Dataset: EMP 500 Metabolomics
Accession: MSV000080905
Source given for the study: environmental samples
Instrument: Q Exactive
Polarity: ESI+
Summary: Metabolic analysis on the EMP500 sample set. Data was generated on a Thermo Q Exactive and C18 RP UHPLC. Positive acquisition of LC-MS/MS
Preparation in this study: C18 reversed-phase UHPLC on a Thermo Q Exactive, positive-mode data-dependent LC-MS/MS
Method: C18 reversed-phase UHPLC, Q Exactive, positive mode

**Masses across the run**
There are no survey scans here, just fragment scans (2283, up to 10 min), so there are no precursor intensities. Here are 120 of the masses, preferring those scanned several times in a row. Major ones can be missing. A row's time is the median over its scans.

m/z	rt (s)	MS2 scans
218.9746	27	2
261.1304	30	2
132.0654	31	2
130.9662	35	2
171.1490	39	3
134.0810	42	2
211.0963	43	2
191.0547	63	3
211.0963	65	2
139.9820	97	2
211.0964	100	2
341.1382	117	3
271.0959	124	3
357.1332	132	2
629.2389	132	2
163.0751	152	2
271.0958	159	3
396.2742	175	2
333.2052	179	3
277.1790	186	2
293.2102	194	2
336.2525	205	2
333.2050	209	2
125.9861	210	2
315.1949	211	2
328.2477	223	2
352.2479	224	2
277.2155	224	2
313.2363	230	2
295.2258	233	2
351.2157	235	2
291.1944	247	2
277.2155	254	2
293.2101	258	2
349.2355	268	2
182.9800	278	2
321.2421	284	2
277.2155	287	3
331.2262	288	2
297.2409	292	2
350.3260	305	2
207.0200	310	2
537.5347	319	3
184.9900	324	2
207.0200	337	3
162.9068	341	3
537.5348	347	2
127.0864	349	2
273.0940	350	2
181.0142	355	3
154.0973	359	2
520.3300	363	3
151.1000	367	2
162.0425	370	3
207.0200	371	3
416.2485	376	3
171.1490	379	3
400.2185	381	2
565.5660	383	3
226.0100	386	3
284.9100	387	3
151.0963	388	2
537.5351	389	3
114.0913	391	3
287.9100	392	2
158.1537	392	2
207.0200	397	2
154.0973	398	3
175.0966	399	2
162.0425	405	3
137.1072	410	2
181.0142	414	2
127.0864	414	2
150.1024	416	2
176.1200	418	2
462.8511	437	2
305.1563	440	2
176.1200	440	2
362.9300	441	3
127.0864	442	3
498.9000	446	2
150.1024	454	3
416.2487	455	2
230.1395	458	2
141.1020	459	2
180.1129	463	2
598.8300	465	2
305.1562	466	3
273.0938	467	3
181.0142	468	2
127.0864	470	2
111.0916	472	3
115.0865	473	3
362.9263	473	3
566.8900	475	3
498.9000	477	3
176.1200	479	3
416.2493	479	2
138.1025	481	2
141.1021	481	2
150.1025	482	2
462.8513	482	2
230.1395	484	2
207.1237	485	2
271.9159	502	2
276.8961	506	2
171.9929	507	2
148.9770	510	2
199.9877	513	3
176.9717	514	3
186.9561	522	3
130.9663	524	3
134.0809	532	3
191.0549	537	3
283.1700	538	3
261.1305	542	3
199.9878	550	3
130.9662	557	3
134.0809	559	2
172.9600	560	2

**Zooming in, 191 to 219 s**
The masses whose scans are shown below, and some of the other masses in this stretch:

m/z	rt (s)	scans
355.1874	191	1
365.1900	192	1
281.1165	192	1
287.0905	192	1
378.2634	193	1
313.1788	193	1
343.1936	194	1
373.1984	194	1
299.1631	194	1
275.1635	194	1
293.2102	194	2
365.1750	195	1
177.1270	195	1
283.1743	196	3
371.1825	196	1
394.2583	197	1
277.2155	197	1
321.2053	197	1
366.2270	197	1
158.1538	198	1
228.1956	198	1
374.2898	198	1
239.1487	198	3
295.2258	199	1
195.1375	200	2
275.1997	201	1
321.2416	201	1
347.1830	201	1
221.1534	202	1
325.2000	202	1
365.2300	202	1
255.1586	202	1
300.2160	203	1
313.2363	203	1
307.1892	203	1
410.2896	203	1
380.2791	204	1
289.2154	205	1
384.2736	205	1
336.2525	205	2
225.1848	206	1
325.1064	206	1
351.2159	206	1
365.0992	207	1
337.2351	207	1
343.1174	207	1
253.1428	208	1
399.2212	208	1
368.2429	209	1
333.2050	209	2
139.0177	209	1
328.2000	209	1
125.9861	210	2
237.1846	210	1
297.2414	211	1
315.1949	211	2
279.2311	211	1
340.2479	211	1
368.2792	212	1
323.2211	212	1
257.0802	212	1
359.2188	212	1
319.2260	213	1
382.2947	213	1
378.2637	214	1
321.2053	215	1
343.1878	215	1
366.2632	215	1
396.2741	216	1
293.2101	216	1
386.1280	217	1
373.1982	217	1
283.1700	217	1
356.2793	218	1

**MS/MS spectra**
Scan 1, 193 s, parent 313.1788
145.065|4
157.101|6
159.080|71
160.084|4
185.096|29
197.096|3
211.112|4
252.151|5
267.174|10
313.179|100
Ion formula C20H25O3+; adduct and structure open. Likely class: Prenol lipids.
Peaks: 145.065 C10H9O+; 157.101 C12H13+; 159.080 C11H11O+; 185.096 C13H13O+; 197.096 C14H13O+; 211.112 C15H15O+; 267.174 C19H23O+; 313.179 C20H25O3+ (precursor)

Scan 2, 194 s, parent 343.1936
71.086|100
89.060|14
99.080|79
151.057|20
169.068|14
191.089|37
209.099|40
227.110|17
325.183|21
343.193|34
Mass differences fit H2O to 325.183. By mass alone: 99.080 C6H11O+, 89.060 C4H9O2+, 71.086 C5H11+. Formula candidates: C18H31O4S+ 0.29.

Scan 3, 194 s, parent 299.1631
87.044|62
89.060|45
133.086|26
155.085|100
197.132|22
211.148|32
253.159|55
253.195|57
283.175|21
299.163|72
Ion formula C19H23O3+; adduct and structure open.
Ranked candidates for C19H22O3 [M+H]+: CC(=O)c1ccc2c(c1)C1C(=O)OCC3(C)CCCC2(C)C13 0.07; CC(C)c1ccc2c(c1)C(=O)CC1C3(C)CCCC21OC3=O 0.04; not listed 0.89
Peaks: 87.044 C4H7O2+; 155.085 C12H11+; 197.132 C15H17+; 211.148 C16H19+; 253.159 C18H21O+; 299.163 C19H23O3+ (precursor)

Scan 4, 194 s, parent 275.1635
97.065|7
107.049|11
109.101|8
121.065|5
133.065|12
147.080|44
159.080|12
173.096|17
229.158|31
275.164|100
[M+H]+ of C17H22O3; best candidate, uncertain: Podocarpic acid, CC1(C(=O)O)CCCC2(C)c3cc(O)ccc3CCC12. Likely class: Prenol lipids.
Ranked candidates for C17H22O3 [M+H]+: Podocarpic acid, CC1(C(=O)O)CCCC2(C)c3cc(O)ccc3CCC12 0.62; 13-Hydroxy-8,11,13-podocarpatrien-18-oic acid, CC1(C(=O)O)CCCC2(C)c3ccc(O)cc3CCC12 0.09; CC12CCC(=O)C=C1CCC1C2=CCCC1(C)C(=O)O 0.07; not listed 0.22
Peaks: 97.065 C6H9O+; 107.049 C7H7O+; 109.101 C8H13+; 121.065 C8H9O+; 133.065 C9H9O+; 147.080 C10H11O+; 159.080 C11H11O+; 173.096 C12H13O+; 229.158 C16H21O+; 275.164 C17H23O3+ (precursor)

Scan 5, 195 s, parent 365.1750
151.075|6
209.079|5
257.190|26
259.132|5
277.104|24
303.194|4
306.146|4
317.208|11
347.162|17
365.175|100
No confident match or formula.

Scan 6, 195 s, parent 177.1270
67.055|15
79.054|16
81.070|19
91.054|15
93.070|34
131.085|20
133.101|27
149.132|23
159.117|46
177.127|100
Ion formula C12H17O+; adduct and structure open.
Peaks: 67.055 C5H7+; 79.054 C6H7+; 81.070 C6H9+; 91.054 C7H7+; 93.070 C7H9+; 131.085 C10H11+; 133.101 C10H13+; 149.132 C11H17+; 159.117 C12H15+; 177.127 C12H17O+ (precursor)

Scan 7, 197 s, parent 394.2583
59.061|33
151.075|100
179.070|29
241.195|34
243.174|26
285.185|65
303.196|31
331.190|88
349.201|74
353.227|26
C22H36NO5+; most likely C22H32O5 as [M+NH4]+. No structure assigned.
Ranked candidates for C22H32O5 [M+NH4]+: CCOC1C=C(CCC2(C)C(C)CCC3(C)C(C(=O)O)=CCCC32)C(=O)O1 0.06; CCOC12CC3C(CCC4C(C)(C(=O)O)CCCC34C)C(C)C1=CC(=O)O2 (in silico) 0.05; not listed 0.89
Peaks: 151.075 C9H11O2+; 179.070 C10H11O3+; 241.195 C18H25+; 243.174 C17H23O+; 285.185 C19H25O2+; 303.196 C19H27O3+; 331.190 C20H27O4+; 349.201 C20H29O5+

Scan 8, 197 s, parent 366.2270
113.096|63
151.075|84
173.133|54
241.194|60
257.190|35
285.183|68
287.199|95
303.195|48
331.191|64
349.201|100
C20H32NO5+; most likely C20H28O5 as [M+NH4]+. No structure assigned.
Peaks: 113.096 C7H13O+; 151.075 C9H11O2+; 173.133 C13H17+; 241.194 C18H25+; 257.190 C18H25O+; 303.195 C19H27O3+; 331.191 C20H27O4+; 349.201 C20H29O5+

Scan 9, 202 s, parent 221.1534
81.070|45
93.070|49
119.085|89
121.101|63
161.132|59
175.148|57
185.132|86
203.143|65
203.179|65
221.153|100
Ion formula C14H21O2+; adduct and structure open.
Peaks: 81.070 C6H9+; 93.070 C7H9+; 119.085 C9H11+; 121.101 C9H13+; 161.132 C12H17+; 175.148 C13H19+; 185.132 C14H17+; 203.143 C14H19O+; 221.153 C14H21O2+ (precursor)

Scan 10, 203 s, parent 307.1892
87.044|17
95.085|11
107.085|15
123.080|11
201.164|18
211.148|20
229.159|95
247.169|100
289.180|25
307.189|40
Ion formula C18H27O4+; adduct and structure open.
Peaks: 87.044 C4H7O2+; 95.085 C7H11+; 107.085 C8H11+; 123.080 C8H11O+; 201.164 C15H21+; 211.148 C16H19+; 229.159 C16H21O+; 247.169 C16H23O2+; 289.180 C18H25O3+; 307.189 C18H27O4+ (precursor)

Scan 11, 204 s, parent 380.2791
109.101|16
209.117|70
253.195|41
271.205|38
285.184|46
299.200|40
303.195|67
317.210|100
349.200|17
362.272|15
C22H38NO4+; most likely C22H34O4 as [M+NH4]+. No structure assigned.
Peaks: 109.101 C8H13+; 209.117 C12H17O3+; 253.195 C19H25+; 271.205 C19H27O+; 285.184 C19H25O2+; 299.200 C20H27O2+; 303.195 C19H27O3+; 317.210 C20H29O3+

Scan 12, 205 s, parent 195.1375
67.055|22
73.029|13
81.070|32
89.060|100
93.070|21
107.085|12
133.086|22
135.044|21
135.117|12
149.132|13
Ion formula C12H19O2+; adduct and structure open.
Peaks: 67.055 C5H7+; 73.029 C3H5O2+; 81.070 C6H9+; 93.070 C7H9+; 107.085 C8H11+; 135.117 C10H15+; 149.132 C11H17+

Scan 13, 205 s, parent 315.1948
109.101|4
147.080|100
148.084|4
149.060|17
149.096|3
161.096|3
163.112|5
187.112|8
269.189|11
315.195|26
Ion formula C20H27O3+; adduct and structure open.
Peaks: 147.080 C10H11O+; 149.060 C9H9O2+; 163.112 C11H15O+; 187.112 C13H15O+; 269.189 C19H25O+; 315.195 C20H27O3+ (precursor)

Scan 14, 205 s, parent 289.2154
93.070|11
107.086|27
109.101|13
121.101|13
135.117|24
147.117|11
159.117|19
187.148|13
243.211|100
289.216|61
Ion formula C19H29O2+; adduct and structure open. Likely class: Prenol lipids.
Peaks: 93.070 C7H9+; 107.086 C8H11+; 109.101 C8H13+; 121.101 C9H13+; 135.117 C10H15+; 147.117 C11H15+; 159.117 C12H15+; 187.148 C14H19+; 243.211 C18H27+; 289.216 C19H29O2+ (precursor)

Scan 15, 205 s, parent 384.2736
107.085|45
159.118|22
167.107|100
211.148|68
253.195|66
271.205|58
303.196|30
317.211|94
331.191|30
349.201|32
C21H38NO5+; most likely C21H34O5 as [M+NH4]+. No structure assigned.
Peaks: 107.085 C8H11+; 159.118 C12H15+; 167.107 C10H15O2+; 211.148 C16H19+; 253.195 C19H25+; 271.205 C19H27O+; 303.196 C19H27O3+; 317.211 C20H29O3+

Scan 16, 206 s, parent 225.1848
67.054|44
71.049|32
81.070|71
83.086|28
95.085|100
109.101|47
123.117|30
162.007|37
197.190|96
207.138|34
Ion formula C14H25O2+; adduct and structure open.
Peaks: 67.054 C5H7+; 71.049 C4H7O+; 81.070 C6H9+; 83.086 C6H11+; 95.085 C7H11+; 109.101 C8H13+; 123.117 C9H15+; 197.190 C13H25O+

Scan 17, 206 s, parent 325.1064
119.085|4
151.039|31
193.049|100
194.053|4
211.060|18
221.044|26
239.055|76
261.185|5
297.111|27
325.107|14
Tentative composition C19H17O5+.
Peaks: 119.085 C9H11+; 151.039 C8H7O3+; 193.049 C10H9O4+; 211.060 C10H11O5+; 221.044 C11H9O5+; 297.111 C18H17O4+; 325.107 C19H17O5+ (precursor)

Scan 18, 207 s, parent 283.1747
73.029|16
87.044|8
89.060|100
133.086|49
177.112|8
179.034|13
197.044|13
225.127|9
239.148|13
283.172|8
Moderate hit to Hexaethylene glycol, OCCOCCOCCOCCOCCOCCO; C12H26O7 as [M+H]+. The formula is firmer than the structure. Belongs to Organic oxygen compounds > Organooxygen compounds.
Peaks: 87.044 C4H7O2+; 89.060 C4H9O2+; 133.086 C6H13O3+; 177.112 C8H17O4+; 239.148 C10H23O6+; 283.172 C12H27O7+ (precursor)

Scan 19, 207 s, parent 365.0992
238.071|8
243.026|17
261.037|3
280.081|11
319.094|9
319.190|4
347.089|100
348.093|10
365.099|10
C19H18NaO6+; most likely C19H18O6 as [M+Na]+. No structure assigned. This ion alone may not settle the call.
Peaks: 243.026 C11H8NaO5+; 319.094 C18H16NaO4+; 347.089 C19H16NaO5+; 365.099 C19H18NaO6+ (precursor)

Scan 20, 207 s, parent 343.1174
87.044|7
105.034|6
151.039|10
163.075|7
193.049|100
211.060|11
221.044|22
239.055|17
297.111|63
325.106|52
Comes out with scan 19, and together they fit one molecule, C19H18O6, as [M+Na]+ there and [M+H]+ here. That would make the ion C19H19O6+.
Peaks: 87.044 C4H7O2+; 105.034 C7H5O+; 151.039 C8H7O3+; 163.075 C10H11O2+; 193.049 C10H9O4+; 211.060 C10H11O5+; 221.044 C11H9O5+; 239.055 C11H11O6+; 297.111 C18H17O4+; 325.106 C19H17O5+

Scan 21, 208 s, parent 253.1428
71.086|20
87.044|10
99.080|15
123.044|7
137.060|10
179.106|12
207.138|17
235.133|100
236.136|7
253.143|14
C14H21O4+; most likely C14H20O4 as [M+H]+. No structure assigned.
Peaks: 71.086 C5H11+; 87.044 C4H7O2+; 99.080 C6H11O+; 123.044 C7H7O2+; 137.060 C8H9O2+; 179.106 C11H15O2+; 207.138 C13H19O2+; 235.133 C14H19O3+; 253.143 C14H21O4+ (precursor)

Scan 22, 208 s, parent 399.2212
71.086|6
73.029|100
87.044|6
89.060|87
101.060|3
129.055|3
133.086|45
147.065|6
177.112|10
C17H35O10+; most likely C17H34O10 as [M+H]+. No structure assigned.
Ranked candidates for C17H34O10 [M+H]+: O=COCCOCCOCCOCCOCCOCCOCCOCCO (in silico) 0.17; O=C(O)CCOCCOCCOCCOCCOCCOCCOCCO 0.15; not listed 0.68
Peaks: 71.086 C5H11+; 73.029 C3H5O2+; 87.044 C4H7O2+; 89.060 C4H9O2+; 133.086 C6H13O3+; 147.065 C6H11O4+; 177.112 C8H17O4+

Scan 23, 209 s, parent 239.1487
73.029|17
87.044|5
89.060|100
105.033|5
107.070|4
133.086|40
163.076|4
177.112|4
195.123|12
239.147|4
Ion formula C10H23O6+; adduct and structure open. Likely class: Organooxygen compounds. Possibly formed in the source.
Peaks: 73.029 C3H5O2+; 87.044 C4H7O2+; 89.060 C4H9O2+; 105.033 C7H5O+; 107.070 C4H11O3+; 133.086 C6H13O3+; 195.123 C8H19O5+; 239.147 C10H23O6+ (precursor)

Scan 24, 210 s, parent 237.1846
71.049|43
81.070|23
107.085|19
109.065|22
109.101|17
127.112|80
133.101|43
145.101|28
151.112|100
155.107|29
Ion formula C15H25O2+; adduct and structure open.
Peaks: 71.049 C4H7O+; 81.070 C6H9+; 107.085 C8H11+; 109.065 C7H9O+; 109.101 C8H13+; 127.112 C8H15O+; 133.101 C10H13+; 151.112 C10H15O+; 155.107 C9H15O2+

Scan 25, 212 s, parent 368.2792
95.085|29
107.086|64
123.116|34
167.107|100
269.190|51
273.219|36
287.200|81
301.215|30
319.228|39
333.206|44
Tentative composition C21H38NO4+.
Peaks: 95.085 C7H11+; 107.086 C8H11+; 123.116 C9H15+; 167.107 C10H15O2+; 269.190 C19H25O+; 287.200 C19H27O2+; 301.215 C20H29O2+

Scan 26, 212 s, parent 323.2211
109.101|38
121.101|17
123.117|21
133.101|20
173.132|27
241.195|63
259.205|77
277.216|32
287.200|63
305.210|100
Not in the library, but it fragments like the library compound (C=CC1(C)CC(O)C2(CCC3C(C)(C(=O)O)CCCC3(C)C2=O)C1) offset by -12.0000 = -C. (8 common, 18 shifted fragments) Ion C19H31O4+, neutral C19H30O4. The formula is firmer than the structure.
Peaks: 109.101 C8H13+; 121.101 C9H13+; 123.117 C9H15+; 133.101 C10H13+; 173.132 C13H17+; 241.195 C18H25+; 259.205 C18H27O+; 277.216 C18H29O2+; 287.200 C19H27O2+; 305.210 C19H29O3+

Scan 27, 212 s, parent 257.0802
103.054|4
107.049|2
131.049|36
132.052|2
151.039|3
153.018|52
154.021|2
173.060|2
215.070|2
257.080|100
Level 2: Pinocembrin | C15H12O4 | [M+H]+ | c1(O)cc(O)c2c(c1)OC(c1ccccc1)CC2=O. (Flavonoids).
Peaks: 103.054 C8H7+; 107.049 C7H7O+; 131.049 C9H7O+; 151.039 C8H7O3+; 153.018 C7H5O4+; 173.060 C11H9O2+; 215.070 C13H11O3+; 257.080 C15H13O4+ (precursor)

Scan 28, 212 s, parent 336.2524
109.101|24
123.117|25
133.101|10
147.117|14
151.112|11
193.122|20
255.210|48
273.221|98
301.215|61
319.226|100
Ion formula C20H34NO3+; adduct and structure open. Likely class: Prenol lipids.
Peaks: 109.101 C8H13+; 123.117 C9H15+; 133.101 C10H13+; 147.117 C11H15+; 151.112 C10H15O+; 193.122 C12H17O2+; 255.210 C19H27+; 273.221 C19H29O+; 301.215 C20H29O2+; 319.226 C20H31O3+

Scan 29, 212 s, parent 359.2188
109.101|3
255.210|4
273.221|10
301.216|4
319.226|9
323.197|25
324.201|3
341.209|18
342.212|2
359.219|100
Tentative composition C20H32NaO4+.
Ranked candidates for C20H32O4 [M+Na]+: Prostaglandin A1, CCCCCC(O)C=CC1C=CC(=O)C1CCCCCCC(=O)O 0.30; not listed 0.70
Peaks: 109.101 C8H13+; 255.210 C19H27+; 273.221 C19H29O+; 301.216 C20H29O2+; 319.226 C20H31O3+; 341.209 C20H30NaO3+; 359.219 C20H32NaO4+ (precursor)

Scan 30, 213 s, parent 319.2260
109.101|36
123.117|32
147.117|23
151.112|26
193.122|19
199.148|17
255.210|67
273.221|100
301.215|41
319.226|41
Ion formula C20H31O3+; adduct and structure open. Likely class: Prenol lipids.
Peaks: 109.101 C8H13+; 123.117 C9H15+; 147.117 C11H15+; 151.112 C10H15O+; 193.122 C12H17O2+; 199.148 C15H19+; 255.210 C19H27+; 273.221 C19H29O+; 301.215 C20H29O2+; 319.226 C20H31O3+ (precursor)

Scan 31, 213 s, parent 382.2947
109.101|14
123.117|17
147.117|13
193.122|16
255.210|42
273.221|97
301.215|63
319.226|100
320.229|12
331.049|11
Ion formula C22H40NO4+; adduct and structure open. This scan alone may not settle the call.
Peaks: 109.101 C8H13+; 123.117 C9H15+; 147.117 C11H15+; 193.122 C12H17O2+; 255.210 C19H27+; 273.221 C19H29O+; 301.215 C20H29O2+; 319.226 C20H31O3+

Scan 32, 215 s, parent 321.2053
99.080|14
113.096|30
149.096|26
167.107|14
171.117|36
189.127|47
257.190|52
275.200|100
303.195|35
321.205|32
Ion formula C19H29O4+; adduct and structure open.
Peaks: 99.080 C6H11O+; 113.096 C7H13O+; 149.096 C10H13O+; 167.107 C10H15O2+; 171.117 C13H15+; 189.127 C13H17O+; 257.190 C18H25O+; 275.200 C18H27O2+; 303.195 C19H27O3+; 321.205 C19H29O4+ (precursor)

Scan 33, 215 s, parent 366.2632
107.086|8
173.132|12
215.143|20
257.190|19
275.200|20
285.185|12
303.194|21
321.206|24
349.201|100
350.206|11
Tentative composition C21H36NO4+. Some main peaks are unassigned, so the spectrum may be mixed.

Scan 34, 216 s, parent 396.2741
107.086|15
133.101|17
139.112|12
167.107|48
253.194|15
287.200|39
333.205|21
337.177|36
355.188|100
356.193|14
Tentative composition C22H38NO5+.
Peaks: 107.086 C8H11+; 133.101 C10H13+; 139.112 C9H15O+; 167.107 C10H15O2+; 253.194 C19H25+; 287.200 C19H27O2+; 333.205 C20H29O4+

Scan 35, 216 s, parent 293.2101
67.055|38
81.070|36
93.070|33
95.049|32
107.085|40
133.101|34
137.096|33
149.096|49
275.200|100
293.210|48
Ion formula C18H29O3+; adduct and structure open. Likely class: Fatty Acyls.
Peaks: 67.055 C5H7+; 81.070 C6H9+; 93.070 C7H9+; 95.049 C6H7O+; 107.085 C8H11+; 133.101 C10H13+; 137.096 C9H13O+; 149.096 C10H13O+; 275.200 C18H27O2+; 293.210 C18H29O3+ (precursor)

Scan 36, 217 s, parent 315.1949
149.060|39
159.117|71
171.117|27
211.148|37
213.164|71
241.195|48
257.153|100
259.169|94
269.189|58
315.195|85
Ion formula C20H27O3+; adduct and structure open.
Peaks: 149.060 C9H9O2+; 159.117 C12H15+; 171.117 C13H15+; 211.148 C16H19+; 213.164 C16H21+; 241.195 C18H25+; 257.153 C17H21O2+; 259.169 C17H23O2+; 269.189 C19H25O+; 315.195 C20H27O3+ (precursor)

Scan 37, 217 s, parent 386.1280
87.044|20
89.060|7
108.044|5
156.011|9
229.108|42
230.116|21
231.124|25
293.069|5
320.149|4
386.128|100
C18H20N5O3S+; most likely C18H19N5O3S as [M+H]+. No structure assigned. Likely class: Benzene and substituted derivatives.
Peaks: 87.044 C4H7O2+; 108.044 C6H6NO+; 156.011 C6H6NO2S+; 229.108 C12H13N4O+; 230.116 C12H14N4O+•; 231.124 C12H15N4O+; 293.069 C12H13N4O3S+; 320.149 C18H18N5O+; 386.128 C18H20N5O3S+ (precursor)

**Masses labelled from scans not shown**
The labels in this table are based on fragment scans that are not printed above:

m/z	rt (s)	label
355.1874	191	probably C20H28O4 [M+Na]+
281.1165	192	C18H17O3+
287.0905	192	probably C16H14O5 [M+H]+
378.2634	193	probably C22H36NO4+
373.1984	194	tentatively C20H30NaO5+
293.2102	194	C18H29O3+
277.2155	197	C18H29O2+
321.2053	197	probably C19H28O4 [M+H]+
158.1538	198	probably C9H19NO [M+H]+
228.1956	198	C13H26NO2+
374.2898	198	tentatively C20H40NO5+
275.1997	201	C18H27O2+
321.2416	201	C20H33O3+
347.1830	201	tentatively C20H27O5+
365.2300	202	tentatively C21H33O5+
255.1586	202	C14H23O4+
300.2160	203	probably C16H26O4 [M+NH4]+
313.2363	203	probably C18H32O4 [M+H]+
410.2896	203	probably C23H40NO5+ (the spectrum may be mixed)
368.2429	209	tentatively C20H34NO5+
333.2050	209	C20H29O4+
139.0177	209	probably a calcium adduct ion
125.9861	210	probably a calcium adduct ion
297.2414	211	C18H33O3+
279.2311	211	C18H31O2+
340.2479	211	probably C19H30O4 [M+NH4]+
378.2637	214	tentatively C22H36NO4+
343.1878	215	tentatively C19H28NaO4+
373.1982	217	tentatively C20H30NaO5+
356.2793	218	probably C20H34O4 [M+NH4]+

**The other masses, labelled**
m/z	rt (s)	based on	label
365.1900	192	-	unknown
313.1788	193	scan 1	C20H25O3+
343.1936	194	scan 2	unknown
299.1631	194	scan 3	C19H23O3+
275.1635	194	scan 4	tentatively Podocarpic acid, C17H22O3 [M+H]+
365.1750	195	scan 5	unknown
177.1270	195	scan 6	C12H17O+
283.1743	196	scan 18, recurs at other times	tentatively Hexaethylene glycol or an isomer, C12H26O7 [M+H]+, usually a lab contaminant (perhaps background, or a peak's tail)
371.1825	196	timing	probably [M+Na]+ of the molecule that gives 366.2270 (C20H28O5)
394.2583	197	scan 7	probably C22H32O5 [M+NH4]+
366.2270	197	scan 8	probably C20H28O5 [M+NH4]+
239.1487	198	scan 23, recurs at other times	C10H23O6+ (perhaps background, or a peak's tail)
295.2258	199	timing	probably [M+H-H2O]+ of the molecule that gives 313.2363 (C18H32O4)
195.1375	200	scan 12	C12H19O2+
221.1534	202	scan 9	C14H21O2+
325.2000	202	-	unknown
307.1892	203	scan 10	C18H27O4+
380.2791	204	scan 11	probably C22H34O4 [M+NH4]+
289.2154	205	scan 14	C19H29O2+
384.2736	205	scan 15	probably C21H34O5 [M+NH4]+
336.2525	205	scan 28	C20H34NO3+
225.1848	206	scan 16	C14H25O2+
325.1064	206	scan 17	tentatively C19H17O5+
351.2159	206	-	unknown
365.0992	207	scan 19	probably C19H18O6 [M+Na]+
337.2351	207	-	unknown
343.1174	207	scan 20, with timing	probably [M+H]+ of the molecule that gives 365.0992 (C19H18O6)
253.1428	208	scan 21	probably C14H20O4 [M+H]+
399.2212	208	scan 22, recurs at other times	probably C17H34O10 [M+H]+ (perhaps background, or a peak's tail)
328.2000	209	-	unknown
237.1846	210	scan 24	C15H25O2+
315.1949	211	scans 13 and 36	C20H27O3+
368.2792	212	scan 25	tentatively C21H38NO4+
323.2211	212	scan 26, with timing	probably [M+H]+ of the molecule that gives 340.2479 (C19H30O4)
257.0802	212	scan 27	putatively Pinocembrin, C15H12O4 [M+H]+
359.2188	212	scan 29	tentatively C20H32NaO4+
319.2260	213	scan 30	C20H31O3+
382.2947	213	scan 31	probably C22H40NO4+
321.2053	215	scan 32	C19H29O4+
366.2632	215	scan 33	tentatively C21H36NO4+ (the spectrum may be mixed)
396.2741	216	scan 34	tentatively C22H38NO5+
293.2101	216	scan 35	C18H29O3+
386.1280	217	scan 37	probably C18H19N5O3S [M+H]+
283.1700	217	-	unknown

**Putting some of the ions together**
- At 197 s, 2 masses probably come from one molecule, C20H28O5: 366.2270 [M+NH4]+ and 371.1825 [M+Na]+.
- At 203 s, 2 masses probably come from one molecule, C18H32O4: 313.2363 [M+H]+ and 295.2258 [M+H-H2O]+.
- At 207 s, 2 masses probably come from one molecule, C19H18O6: 365.0992 [M+Na]+ and 343.1174 [M+H]+.
- At 211 s, 2 masses probably come from one molecule, C19H30O4: 340.2479 [M+NH4]+ and 323.2211 [M+H]+.